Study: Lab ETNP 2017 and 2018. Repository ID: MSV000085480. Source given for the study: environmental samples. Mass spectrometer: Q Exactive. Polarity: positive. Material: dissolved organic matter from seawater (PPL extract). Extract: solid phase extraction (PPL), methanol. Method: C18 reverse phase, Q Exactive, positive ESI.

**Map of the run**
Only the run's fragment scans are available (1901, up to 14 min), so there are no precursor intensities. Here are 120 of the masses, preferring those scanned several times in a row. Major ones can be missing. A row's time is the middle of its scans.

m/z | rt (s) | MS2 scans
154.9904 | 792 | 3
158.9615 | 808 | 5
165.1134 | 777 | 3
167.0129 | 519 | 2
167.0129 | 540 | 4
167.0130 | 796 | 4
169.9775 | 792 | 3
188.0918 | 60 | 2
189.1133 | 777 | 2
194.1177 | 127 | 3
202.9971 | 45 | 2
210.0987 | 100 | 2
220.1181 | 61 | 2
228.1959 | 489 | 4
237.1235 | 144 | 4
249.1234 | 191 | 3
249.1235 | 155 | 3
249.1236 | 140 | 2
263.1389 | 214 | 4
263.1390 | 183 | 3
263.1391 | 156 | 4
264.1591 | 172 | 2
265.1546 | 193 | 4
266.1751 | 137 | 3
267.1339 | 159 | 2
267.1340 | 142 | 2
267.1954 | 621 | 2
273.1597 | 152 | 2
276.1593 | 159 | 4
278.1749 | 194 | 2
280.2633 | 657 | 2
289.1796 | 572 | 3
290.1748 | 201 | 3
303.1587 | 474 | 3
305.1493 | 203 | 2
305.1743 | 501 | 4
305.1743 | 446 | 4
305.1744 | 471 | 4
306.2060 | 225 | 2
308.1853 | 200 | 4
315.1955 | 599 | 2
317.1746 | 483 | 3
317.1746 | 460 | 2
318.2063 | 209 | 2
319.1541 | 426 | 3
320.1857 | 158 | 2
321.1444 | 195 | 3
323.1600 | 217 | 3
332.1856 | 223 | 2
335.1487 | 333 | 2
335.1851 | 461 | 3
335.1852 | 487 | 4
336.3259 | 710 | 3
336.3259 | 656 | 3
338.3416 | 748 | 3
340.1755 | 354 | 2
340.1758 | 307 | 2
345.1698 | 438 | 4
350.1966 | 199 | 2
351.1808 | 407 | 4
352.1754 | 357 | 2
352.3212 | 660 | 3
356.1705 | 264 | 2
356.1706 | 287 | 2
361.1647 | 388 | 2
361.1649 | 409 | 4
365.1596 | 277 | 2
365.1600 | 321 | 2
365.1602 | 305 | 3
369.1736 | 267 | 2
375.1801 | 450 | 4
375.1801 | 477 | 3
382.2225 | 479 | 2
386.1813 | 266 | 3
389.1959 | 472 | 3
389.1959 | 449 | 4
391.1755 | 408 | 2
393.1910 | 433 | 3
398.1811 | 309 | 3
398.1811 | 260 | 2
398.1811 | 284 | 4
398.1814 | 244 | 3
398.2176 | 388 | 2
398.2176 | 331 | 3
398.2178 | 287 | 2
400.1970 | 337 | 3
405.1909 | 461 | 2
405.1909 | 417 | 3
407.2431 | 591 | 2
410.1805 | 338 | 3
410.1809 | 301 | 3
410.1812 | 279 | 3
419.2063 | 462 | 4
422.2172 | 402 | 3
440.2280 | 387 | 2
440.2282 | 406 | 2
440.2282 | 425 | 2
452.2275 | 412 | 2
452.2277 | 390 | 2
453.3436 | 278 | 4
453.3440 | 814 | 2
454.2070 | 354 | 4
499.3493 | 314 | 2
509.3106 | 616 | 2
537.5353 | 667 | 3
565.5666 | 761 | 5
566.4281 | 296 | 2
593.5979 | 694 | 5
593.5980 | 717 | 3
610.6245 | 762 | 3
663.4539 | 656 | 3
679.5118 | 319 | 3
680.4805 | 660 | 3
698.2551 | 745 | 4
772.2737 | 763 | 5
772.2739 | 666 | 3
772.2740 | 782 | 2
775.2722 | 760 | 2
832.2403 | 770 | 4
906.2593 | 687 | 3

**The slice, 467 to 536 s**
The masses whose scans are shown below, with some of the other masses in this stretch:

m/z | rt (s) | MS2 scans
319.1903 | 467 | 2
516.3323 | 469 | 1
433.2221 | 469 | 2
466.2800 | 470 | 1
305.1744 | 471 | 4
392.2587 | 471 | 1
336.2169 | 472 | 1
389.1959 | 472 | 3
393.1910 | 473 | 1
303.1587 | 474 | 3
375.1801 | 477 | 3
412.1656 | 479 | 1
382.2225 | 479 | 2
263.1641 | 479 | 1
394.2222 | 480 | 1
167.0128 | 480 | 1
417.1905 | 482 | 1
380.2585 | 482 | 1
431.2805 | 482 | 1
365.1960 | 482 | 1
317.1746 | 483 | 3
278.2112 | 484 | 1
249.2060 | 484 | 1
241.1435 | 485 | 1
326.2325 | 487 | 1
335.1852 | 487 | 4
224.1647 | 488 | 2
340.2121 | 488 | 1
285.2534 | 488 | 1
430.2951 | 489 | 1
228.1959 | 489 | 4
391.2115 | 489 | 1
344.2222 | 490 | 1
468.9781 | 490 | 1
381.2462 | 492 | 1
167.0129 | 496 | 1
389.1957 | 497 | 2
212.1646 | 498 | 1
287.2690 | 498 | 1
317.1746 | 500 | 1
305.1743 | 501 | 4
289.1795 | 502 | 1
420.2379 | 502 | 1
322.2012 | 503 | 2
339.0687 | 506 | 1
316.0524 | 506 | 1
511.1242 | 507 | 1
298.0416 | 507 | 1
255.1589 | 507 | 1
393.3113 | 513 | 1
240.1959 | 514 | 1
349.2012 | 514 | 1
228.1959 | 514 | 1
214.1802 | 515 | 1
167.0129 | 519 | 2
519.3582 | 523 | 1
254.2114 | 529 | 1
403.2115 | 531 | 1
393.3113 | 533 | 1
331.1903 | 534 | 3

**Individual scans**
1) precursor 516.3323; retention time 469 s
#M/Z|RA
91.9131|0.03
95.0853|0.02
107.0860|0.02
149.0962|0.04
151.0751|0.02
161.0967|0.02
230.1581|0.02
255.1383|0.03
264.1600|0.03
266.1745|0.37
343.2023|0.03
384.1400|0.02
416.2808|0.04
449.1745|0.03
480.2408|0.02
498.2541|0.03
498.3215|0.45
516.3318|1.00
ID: The ion is C30H46NO6+. Confidence 1.00.
Peaks: 95.0853: C7H11+ | 107.0860: C8H11+ | 149.0962: C10H13O+ | 151.0751: C9H11O2+ | 161.0967: C11H13O+ | 255.1383: C17H19O2+ | 264.1600: C15H22NO3+ | 266.1745: C15H24NO3+ | 416.2808: C25H38NO4+ | 498.3215: C30H44NO5+ (loss of H2O) | 516.3318: C30H46NO6+ (precursor)

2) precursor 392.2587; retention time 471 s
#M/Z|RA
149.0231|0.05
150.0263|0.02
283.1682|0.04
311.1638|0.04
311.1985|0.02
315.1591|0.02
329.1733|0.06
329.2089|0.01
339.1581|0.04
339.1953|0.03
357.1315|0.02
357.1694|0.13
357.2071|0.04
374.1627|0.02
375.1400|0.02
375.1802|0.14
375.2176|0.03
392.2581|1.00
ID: No confident formula. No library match.

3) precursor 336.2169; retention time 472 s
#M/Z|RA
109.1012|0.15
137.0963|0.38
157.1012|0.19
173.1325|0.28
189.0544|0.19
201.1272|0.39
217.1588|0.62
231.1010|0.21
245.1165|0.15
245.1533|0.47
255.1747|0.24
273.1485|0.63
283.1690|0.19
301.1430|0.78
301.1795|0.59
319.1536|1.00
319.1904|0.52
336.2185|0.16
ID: Ion C19H30NO4+, likely [M+NH4]+ of C19H26O4; structure open. Confidence 0.95.
Peaks: 109.1012: C8H13+ | 137.0963: C9H13O+ | 157.1012: C12H13+ | 173.1325: C13H17+ | 201.1272: C14H17O+ | 217.1588: C15H21O+ | 245.1533: C16H21O2+ (loss of C3H9NO2) | 255.1747: C18H23O+ | 273.1485: C17H21O3+ | 283.1690: C19H23O2+ (loss of 2 H2O + NH3) | 301.1795: C19H25O3+ (loss of H2O + NH3) | 319.1904: C19H27O4+ (loss of NH3) | 336.2185: C19H30NO4+ (precursor)

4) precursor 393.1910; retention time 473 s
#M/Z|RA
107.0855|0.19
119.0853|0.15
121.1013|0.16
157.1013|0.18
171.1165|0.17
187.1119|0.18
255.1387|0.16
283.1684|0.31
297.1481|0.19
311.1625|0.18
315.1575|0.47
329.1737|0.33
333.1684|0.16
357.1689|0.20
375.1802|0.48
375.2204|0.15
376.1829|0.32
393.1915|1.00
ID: Ion C21H29O7+, likely [M+H]+ of C21H28O7; structure open. Confidence 0.83.
Peaks: 107.0855: C8H11+ | 119.0853: C9H11+ | 121.1013: C9H13+ | 157.1013: C12H13+ | 171.1165: C13H15+ | 187.1119: C13H15O+ | 255.1387: C17H19O2+ | 283.1684: C19H23O2+ | 297.1481: C19H21O3+ | 329.1737: C20H25O4+ (loss of CH2O2 + H2O) | 333.1684: C19H25O5+ (loss of C2H4O2) | 357.1689: C21H25O5+ (loss of 2 H2O) | 375.1802: C21H27O6+ (loss of H2O) | 393.1915: C21H29O7+ (precursor)

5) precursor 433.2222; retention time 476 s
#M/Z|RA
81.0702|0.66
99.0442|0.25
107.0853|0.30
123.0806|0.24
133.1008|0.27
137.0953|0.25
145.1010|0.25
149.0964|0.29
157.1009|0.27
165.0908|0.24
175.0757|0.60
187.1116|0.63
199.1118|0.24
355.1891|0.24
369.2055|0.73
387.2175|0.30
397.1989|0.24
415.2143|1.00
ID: Ion C24H33O7+, likely [M+H]+ of C24H32O7; structure open. Confidence 0.83.
Peaks: 81.0702: C6H9+ | 99.0442: C5H7O2+ | 107.0853: C8H11+ | 123.0806: C8H11O+ | 133.1008: C10H13+ | 137.0953: C9H13O+ | 145.1010: C11H13+ | 149.0964: C10H13O+ | 157.1009: C12H13+ | 165.0908: C10H13O2+ | 175.0757: C11H11O2+ | 187.1116: C13H15O+ | 199.1118: C14H15O+ | 355.1891: C22H27O4+ (loss of C2H6O3) | 369.2055: C23H29O4+ (loss of CH2O2 + H2O) | 387.2175: C23H31O5+ (loss of CH2O2)
Possible structures for C24H32O7 [M+H]+ (probability): Chrolactomycin, C=C1C(=O)C2(OC)C(=O)OC34CC(C)C(C(=O)O)=CC3CCCC(C)CC(C)C1OC24, p=5% | CC1OC(=O)C2C(C)(C1=O)C(C)CC1(O)C3(C)CCC(=O)C(C)(C)C3=C(O)C(=O)C21C (in silico), p=3% | Atranone T, CC1=CCC2=C(C(C)C)C(O)C(=O)OC2(C)CCC(C)=C2OC(=O)C3C2C1OC3(C)O, p=3% | none of these, p=89%

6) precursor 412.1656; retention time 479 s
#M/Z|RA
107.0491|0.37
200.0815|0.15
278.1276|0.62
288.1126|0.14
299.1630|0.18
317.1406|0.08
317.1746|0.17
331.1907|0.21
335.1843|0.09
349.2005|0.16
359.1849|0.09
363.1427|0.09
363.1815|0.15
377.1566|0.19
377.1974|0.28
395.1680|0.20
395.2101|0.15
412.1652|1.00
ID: [M+H]+ of C25H21N3O3; probably Coelenteramide, O=C(Cc1ccc(O)cc1)Nc1ncc(-c2ccc(O)cc2)nc1Cc1ccccc1 or a near isomer.

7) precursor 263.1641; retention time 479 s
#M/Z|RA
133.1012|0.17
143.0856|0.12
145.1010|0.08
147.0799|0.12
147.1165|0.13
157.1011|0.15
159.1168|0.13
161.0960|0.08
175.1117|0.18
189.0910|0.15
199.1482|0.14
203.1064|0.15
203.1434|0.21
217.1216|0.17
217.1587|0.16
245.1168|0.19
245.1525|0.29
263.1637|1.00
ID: The ion is C16H23O3+. Confidence 1.00.
Peaks: 133.1012: C10H13+ | 143.0856: C11H11+ | 145.1010: C11H13+ | 147.0799: C10H11O+ | 147.1165: C11H15+ | 157.1011: C12H13+ | 159.1168: C12H15+ | 161.0960: C11H13O+ | 175.1117: C12H15O+ (loss of C4H8O2) | 189.0910: C12H13O2+ (loss of C4H10O) | 199.1482: C15H19+ (loss of CH2O2 + H2O) | 203.1064: C13H15O2+ (loss of C3H8O) | 203.1434: C14H19O+ (loss of C2H4O2) | 217.1216: C14H17O2+ (loss of C2H6O) | 217.1587: C15H21O+ (loss of CH2O2) | 263.1637: C16H23O3+ (precursor)

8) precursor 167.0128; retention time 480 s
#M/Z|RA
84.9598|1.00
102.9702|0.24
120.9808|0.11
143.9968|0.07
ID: Reads as inorganic or metal-containing ion. Confidence 0.80.

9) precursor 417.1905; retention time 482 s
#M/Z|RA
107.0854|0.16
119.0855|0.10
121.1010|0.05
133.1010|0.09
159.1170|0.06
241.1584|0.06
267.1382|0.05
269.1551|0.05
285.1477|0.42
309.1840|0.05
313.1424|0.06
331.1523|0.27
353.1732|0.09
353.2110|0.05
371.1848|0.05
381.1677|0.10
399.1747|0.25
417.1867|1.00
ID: Precursor loses CH2O2 to 371.1848, CH2O2 + H2O to 353.1732, C5H8O4 to 285.1477, C6H8O6 to 241.1584. Fragments with one fitting formula: 159.1170 C12H15+, 133.1010 C10H13+, 121.1010 C9H13+, 119.0855 C9H11+, 107.0854 C8H11+. No confident formula. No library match.

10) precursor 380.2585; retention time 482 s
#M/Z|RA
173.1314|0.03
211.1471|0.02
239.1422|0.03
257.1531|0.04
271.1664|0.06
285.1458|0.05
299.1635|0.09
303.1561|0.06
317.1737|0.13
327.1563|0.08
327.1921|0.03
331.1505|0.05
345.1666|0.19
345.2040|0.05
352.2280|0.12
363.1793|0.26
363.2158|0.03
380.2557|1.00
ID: Precursor loses C2H4 to 352.2280. No confident formula. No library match.

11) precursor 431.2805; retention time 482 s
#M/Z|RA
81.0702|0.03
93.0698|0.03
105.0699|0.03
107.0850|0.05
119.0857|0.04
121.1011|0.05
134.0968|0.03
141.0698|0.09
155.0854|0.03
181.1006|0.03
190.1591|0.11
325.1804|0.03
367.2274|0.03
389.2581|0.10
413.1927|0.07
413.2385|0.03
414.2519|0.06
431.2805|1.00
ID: Ion C27H35N4O+, likely [M+H]+ of C27H34N4O; structure open. Confidence 0.82.
Peaks: 81.0702: C6H9+ | 93.0698: C7H9+ | 105.0699: C8H9+ | 107.0850: C8H11+ | 119.0857: C9H11+ | 121.1011: C9H13+ | 134.0968: C9H12N+ | 141.0698: C11H9+ | 155.0854: C12H11+ | 181.1006: C14H13+ | 190.1591: C13H20N+ | 389.2581: C26H33N2O+ (loss of CH2N2) | 431.2805: C27H35N4O+ (precursor)

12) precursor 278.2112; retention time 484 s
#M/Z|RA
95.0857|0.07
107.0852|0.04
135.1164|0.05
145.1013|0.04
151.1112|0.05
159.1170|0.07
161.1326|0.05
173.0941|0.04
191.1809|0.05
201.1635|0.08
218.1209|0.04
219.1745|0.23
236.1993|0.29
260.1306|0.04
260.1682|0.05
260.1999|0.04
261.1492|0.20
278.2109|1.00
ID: Ion C17H28NO2+, likely [M+H]+ of C17H27NO2; structure open. Confidence 0.85.
Peaks: 95.0857: C7H11+ | 107.0852: C8H11+ | 135.1164: C10H15+ | 145.1013: C11H13+ | 151.1112: C10H15O+ | 159.1170: C12H15+ | 161.1326: C12H17+ | 201.1635: C15H21+ (loss of C2H7NO2) | 219.1745: C15H23O+ (loss of C2H5NO) | 260.1999: C17H26NO+ (loss of H2O) | 278.2109: C17H28NO2+ (precursor)

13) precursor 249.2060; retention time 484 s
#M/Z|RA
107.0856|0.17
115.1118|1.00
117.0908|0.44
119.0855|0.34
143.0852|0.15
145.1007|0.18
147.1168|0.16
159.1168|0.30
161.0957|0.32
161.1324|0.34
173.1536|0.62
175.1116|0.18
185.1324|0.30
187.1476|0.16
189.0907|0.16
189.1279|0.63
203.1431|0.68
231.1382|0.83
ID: Ion formula probably C13H29O4+. A better scan would help confirm this.

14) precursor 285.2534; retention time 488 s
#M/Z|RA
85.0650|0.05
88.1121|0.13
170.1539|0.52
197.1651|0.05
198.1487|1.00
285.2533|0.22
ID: Tentatively N,N'-dipentylhexanediamide, CCCCCNC(=O)CCCCC(=O)NCCCCC (C16H32N2O2, [M+H]+). Confidence 0.59. Class: Fatty Acyls.
Peaks: 85.0650: C5H9O+ | 88.1121: C5H14N+ | 170.1539: C10H20NO+ | 197.1651: C11H21N2O+ (loss of C5H12O) | 198.1487: C11H20NO2+ (loss of C5H13N) | 285.2533: C16H33N2O2+ (precursor)
Possible structures for C16H32N2O2 [M+H]+ (probability): N,N'-dipentylhexanediamide, CCCCCNC(=O)CCCCC(=O)NCCCCC, p=59% | N,N'-bis(3-methylbutyl)hexanediamide, CC(C)CCNC(=O)CCCCC(=O)NCCC(C)C, p=6% | none of these, p=35%

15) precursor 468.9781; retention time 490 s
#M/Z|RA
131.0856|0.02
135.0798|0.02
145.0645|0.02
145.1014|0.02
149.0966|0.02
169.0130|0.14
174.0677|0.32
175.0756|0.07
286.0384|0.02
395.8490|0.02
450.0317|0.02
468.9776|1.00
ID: Fragments with one fitting formula: 149.0966 C10H13O+, 145.1014 C11H13+, 131.0856 C10H11+. No confident formula. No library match.

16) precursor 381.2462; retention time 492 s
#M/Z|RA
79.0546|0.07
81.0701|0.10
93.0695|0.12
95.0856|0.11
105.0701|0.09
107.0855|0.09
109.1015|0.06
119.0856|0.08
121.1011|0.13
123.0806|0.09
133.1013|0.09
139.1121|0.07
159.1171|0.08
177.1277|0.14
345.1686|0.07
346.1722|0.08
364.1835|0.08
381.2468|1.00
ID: Fragments with one fitting formula: 159.1171 C12H15+, 139.1121 C9H15O+, 133.1013 C10H13+, 123.0806 C8H11O+, 121.1011 C9H13+, 119.0856 C9H11+, 109.1015 C8H13+, 107.0855 C8H11+, 105.0701 C8H9+, 95.0856 C7H11+, 93.0695 C7H9+, 81.0701 C6H9+, 79.0546 C6H7+. Formula candidates: C22H37O3S+ 0.26. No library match.

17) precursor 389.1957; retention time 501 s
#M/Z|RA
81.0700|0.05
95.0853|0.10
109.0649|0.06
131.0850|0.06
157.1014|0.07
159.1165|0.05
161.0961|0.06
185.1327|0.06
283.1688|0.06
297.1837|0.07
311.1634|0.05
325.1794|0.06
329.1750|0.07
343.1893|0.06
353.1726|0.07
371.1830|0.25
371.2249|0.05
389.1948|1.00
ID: The ion is C22H29O6+. Confidence 1.00.
Peaks: 81.0700: C6H9+ | 95.0853: C7H11+ | 109.0649: C7H9O+ | 131.0850: C10H11+ | 157.1014: C12H13+ | 159.1165: C12H15+ | 161.0961: C11H13O+ | 185.1327: C14H17+ | 283.1688: C19H23O2+ | 297.1837: C20H25O2+ (loss of C2H4O4) | 311.1634: C20H23O3+ (loss of C2H6O3) | 325.1794: C21H25O3+ (loss of CH2O2 + H2O) | 329.1750: C20H25O4+ (loss of C2H4O2) | 343.1893: C21H27O4+ (loss of CH2O2) | 389.1948: C22H29O6+ (precursor)

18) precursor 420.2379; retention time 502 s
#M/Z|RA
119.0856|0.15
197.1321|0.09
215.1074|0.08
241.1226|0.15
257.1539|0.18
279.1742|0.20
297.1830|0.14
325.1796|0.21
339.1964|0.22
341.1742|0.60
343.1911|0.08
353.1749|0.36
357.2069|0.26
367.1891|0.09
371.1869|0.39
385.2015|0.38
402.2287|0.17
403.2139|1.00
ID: Ion C23H34NO6+, likely [M+NH4]+ of C23H30O6; structure open. Confidence 0.91.
Peaks: 119.0856: C9H11+ | 197.1321: C15H17+ | 215.1074: C14H15O2+ | 241.1226: C16H17O2+ | 257.1539: C17H21O2+ | 279.1742: C20H23O+ | 325.1796: C21H25O3+ | 339.1964: C22H27O3+ | 341.1742: C21H25O4+ | 343.1911: C21H27O4+ (loss of C2H7NO2) | 353.1749: C22H25O4+ | 357.2069: C22H29O4+ (loss of CH5NO2) | 367.1891: C23H27O4+ (loss of 2 H2O + NH3) | 371.1869: C22H27O5+ | 385.2015: C23H29O5+ (loss of H2O + NH3) | 402.2287: C23H32NO5+ (loss of H2O)

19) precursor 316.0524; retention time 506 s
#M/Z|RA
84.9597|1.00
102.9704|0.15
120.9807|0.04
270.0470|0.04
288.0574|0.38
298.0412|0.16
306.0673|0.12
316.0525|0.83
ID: Precursor loses H2O to 298.0412, CO to 288.0574. No confident formula. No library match.

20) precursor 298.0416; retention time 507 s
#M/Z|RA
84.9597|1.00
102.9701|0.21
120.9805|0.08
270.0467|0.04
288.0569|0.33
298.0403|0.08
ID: Reads as inorganic or metal-containing ion. Confidence 0.80.

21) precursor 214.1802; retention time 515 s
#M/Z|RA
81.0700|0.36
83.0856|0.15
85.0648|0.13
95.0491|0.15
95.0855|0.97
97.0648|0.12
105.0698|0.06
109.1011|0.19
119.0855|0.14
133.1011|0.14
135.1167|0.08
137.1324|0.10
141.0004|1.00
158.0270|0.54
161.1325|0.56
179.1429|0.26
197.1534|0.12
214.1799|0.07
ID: The ion is C12H24NO2+. Confidence 0.91.
Peaks: 81.0700: C6H9+ | 83.0856: C6H11+ | 85.0648: C5H9O+ | 95.0491: C6H7O+ | 95.0855: C7H11+ | 97.0648: C6H9O+ | 105.0698: C8H9+ | 109.1011: C8H13+ | 119.0855: C9H11+ | 133.1011: C10H13+ | 135.1167: C10H15+ | 137.1324: C10H17+ (loss of C2H7NO2) | 161.1325: C12H17+ (loss of 2 H2O + NH3) | 179.1429: C12H19O+ (loss of H2O + NH3) | 197.1534: C12H21O2+ (loss of NH3) | 214.1799: C12H24NO2+ (precursor)

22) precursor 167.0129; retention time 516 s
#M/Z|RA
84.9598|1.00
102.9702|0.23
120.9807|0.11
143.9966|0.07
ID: Reads as inorganic or metal-containing ion. Confidence 0.80.

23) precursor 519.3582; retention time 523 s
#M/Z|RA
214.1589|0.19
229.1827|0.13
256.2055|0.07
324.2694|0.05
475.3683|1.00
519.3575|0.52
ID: Ion C33H47N2O3+, likely [M+H]+ of C33H46N2O3; structure open. Confidence 0.73.
Peaks: 214.1589: C15H20N+ | 229.1827: C16H23N+• | 256.2055: C18H26N+ | 324.2694: C23H34N+ | 475.3683: C32H47N2O+ (loss of CO2) | 519.3575: C33H47N2O3+ (precursor)

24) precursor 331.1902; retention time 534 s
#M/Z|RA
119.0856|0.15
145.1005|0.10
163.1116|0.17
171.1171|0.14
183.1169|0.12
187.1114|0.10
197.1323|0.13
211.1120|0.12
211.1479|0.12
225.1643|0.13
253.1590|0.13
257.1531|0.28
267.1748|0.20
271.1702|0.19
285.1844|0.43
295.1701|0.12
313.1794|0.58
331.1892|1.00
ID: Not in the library, but it fragments like Psilostachyin B (C=C1C(=O)OC2C1CCC(C)=C1CCC(=O)OC12C) offset by +68.0626 = +C5H8. Formula C20H26O4, [M+H]+. Treat the relationship as a lead only.
Peaks: 119.0856: C9H11+ | 145.1005: C11H13+ | 163.1116: C11H15O+ | 171.1171: C13H15+ | 183.1169: C14H15+ | 197.1323: C15H17+ | 211.1479: C16H19+ | 225.1643: C17H21+ | 253.1590: C18H21O+ (loss of C2H6O3) | 257.1531: C17H21O2+ (loss of C3H6O2) | 267.1748: C19H23O+ (loss of CH2O2 + H2O) | 271.1702: C18H23O2+ (loss of C2H4O2) | 285.1844: C19H25O2+ (loss of CH2O2) | 295.1701: C20H23O2+ (loss of 2 H2O) | 313.1794: C20H25O3+ (loss of H2O) | 331.1892: C20H27O4+ (precursor)

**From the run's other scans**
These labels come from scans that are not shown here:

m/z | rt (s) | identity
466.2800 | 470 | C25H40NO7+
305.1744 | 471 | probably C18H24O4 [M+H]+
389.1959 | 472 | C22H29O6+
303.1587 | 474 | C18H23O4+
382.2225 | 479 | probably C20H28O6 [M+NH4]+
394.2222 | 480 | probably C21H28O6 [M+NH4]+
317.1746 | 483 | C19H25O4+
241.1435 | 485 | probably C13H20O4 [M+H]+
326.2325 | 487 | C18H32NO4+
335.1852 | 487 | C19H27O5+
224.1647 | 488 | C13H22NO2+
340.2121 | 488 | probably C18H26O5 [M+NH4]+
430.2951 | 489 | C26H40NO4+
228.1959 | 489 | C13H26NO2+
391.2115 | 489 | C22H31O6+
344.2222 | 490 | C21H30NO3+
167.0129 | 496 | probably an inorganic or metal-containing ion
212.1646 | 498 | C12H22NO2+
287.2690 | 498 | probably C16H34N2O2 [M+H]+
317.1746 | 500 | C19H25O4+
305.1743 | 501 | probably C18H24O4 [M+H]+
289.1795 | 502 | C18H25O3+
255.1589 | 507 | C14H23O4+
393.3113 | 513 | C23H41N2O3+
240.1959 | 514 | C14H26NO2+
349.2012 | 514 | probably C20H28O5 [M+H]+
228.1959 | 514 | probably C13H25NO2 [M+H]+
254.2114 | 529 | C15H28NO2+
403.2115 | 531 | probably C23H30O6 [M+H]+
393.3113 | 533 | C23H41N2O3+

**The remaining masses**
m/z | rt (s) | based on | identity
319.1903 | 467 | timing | probably [M+H]+ of the molecule that gives 336.2169 (C19H26O4)
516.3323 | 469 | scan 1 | C30H46NO6+
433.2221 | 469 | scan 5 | probably C24H32O7 [M+H]+
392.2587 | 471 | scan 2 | not assigned
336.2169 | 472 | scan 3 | probably C19H26O4 [M+NH4]+
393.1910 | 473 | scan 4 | probably C21H28O7 [M+H]+
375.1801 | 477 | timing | probably [M+H-H2O]+ of the molecule that gives 393.1910 (C21H28O7)
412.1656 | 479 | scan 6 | likely Coelenteramide or an isomer, C25H21N3O3 [M+H]+
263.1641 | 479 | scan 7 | C16H23O3+
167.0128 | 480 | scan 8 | probably an inorganic or metal-containing ion
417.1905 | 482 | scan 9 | not assigned
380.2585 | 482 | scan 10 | not assigned
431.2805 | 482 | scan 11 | probably C27H34N4O [M+H]+
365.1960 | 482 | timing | probably [M+H]+ of the molecule that gives 382.2225 (C20H28O6)
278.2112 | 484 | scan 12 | probably C17H27NO2 [M+H]+
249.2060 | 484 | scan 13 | tentatively C13H29O4+
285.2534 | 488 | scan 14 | tentatively N,N'-dipentylhexanediamide, C16H32N2O2 [M+H]+, usually a lab contaminant
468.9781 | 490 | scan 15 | not assigned
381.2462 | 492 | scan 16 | not assigned
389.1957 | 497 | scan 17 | C22H29O6+
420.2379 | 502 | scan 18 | probably C23H30O6 [M+NH4]+
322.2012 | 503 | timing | probably [M+NH4]+ of the molecule that gives 305.1743 (C18H24O4)
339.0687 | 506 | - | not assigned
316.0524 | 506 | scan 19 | not assigned
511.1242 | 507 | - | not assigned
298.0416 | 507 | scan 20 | probably an inorganic or metal-containing ion
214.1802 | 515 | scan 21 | C12H24NO2+
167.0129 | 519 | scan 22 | probably an inorganic or metal-containing ion
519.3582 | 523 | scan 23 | probably C33H46N2O3 [M+H]+
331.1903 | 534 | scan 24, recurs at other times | probably C20H26O4 [M+H]+ (perhaps background, or a peak's tail)

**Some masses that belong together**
- At 472 s, 2 masses probably come from one molecule, C19H26O4: 336.2169 [M+NH4]+ and 319.1903 [M+H]+.
- At 473 s, 2 masses probably come from one molecule, C21H28O7: 393.1910 [M+H]+ and 375.1801 [M+H-H2O]+.
- At 479 s, 2 masses probably come from one molecule, C20H28O6: 382.2225 [M+NH4]+ and 365.1960 [M+H]+.
- At 501 s, 2 masses probably come from one molecule, C18H24O4: 305.1743 [M+H]+ and 322.2012 [M+NH4]+.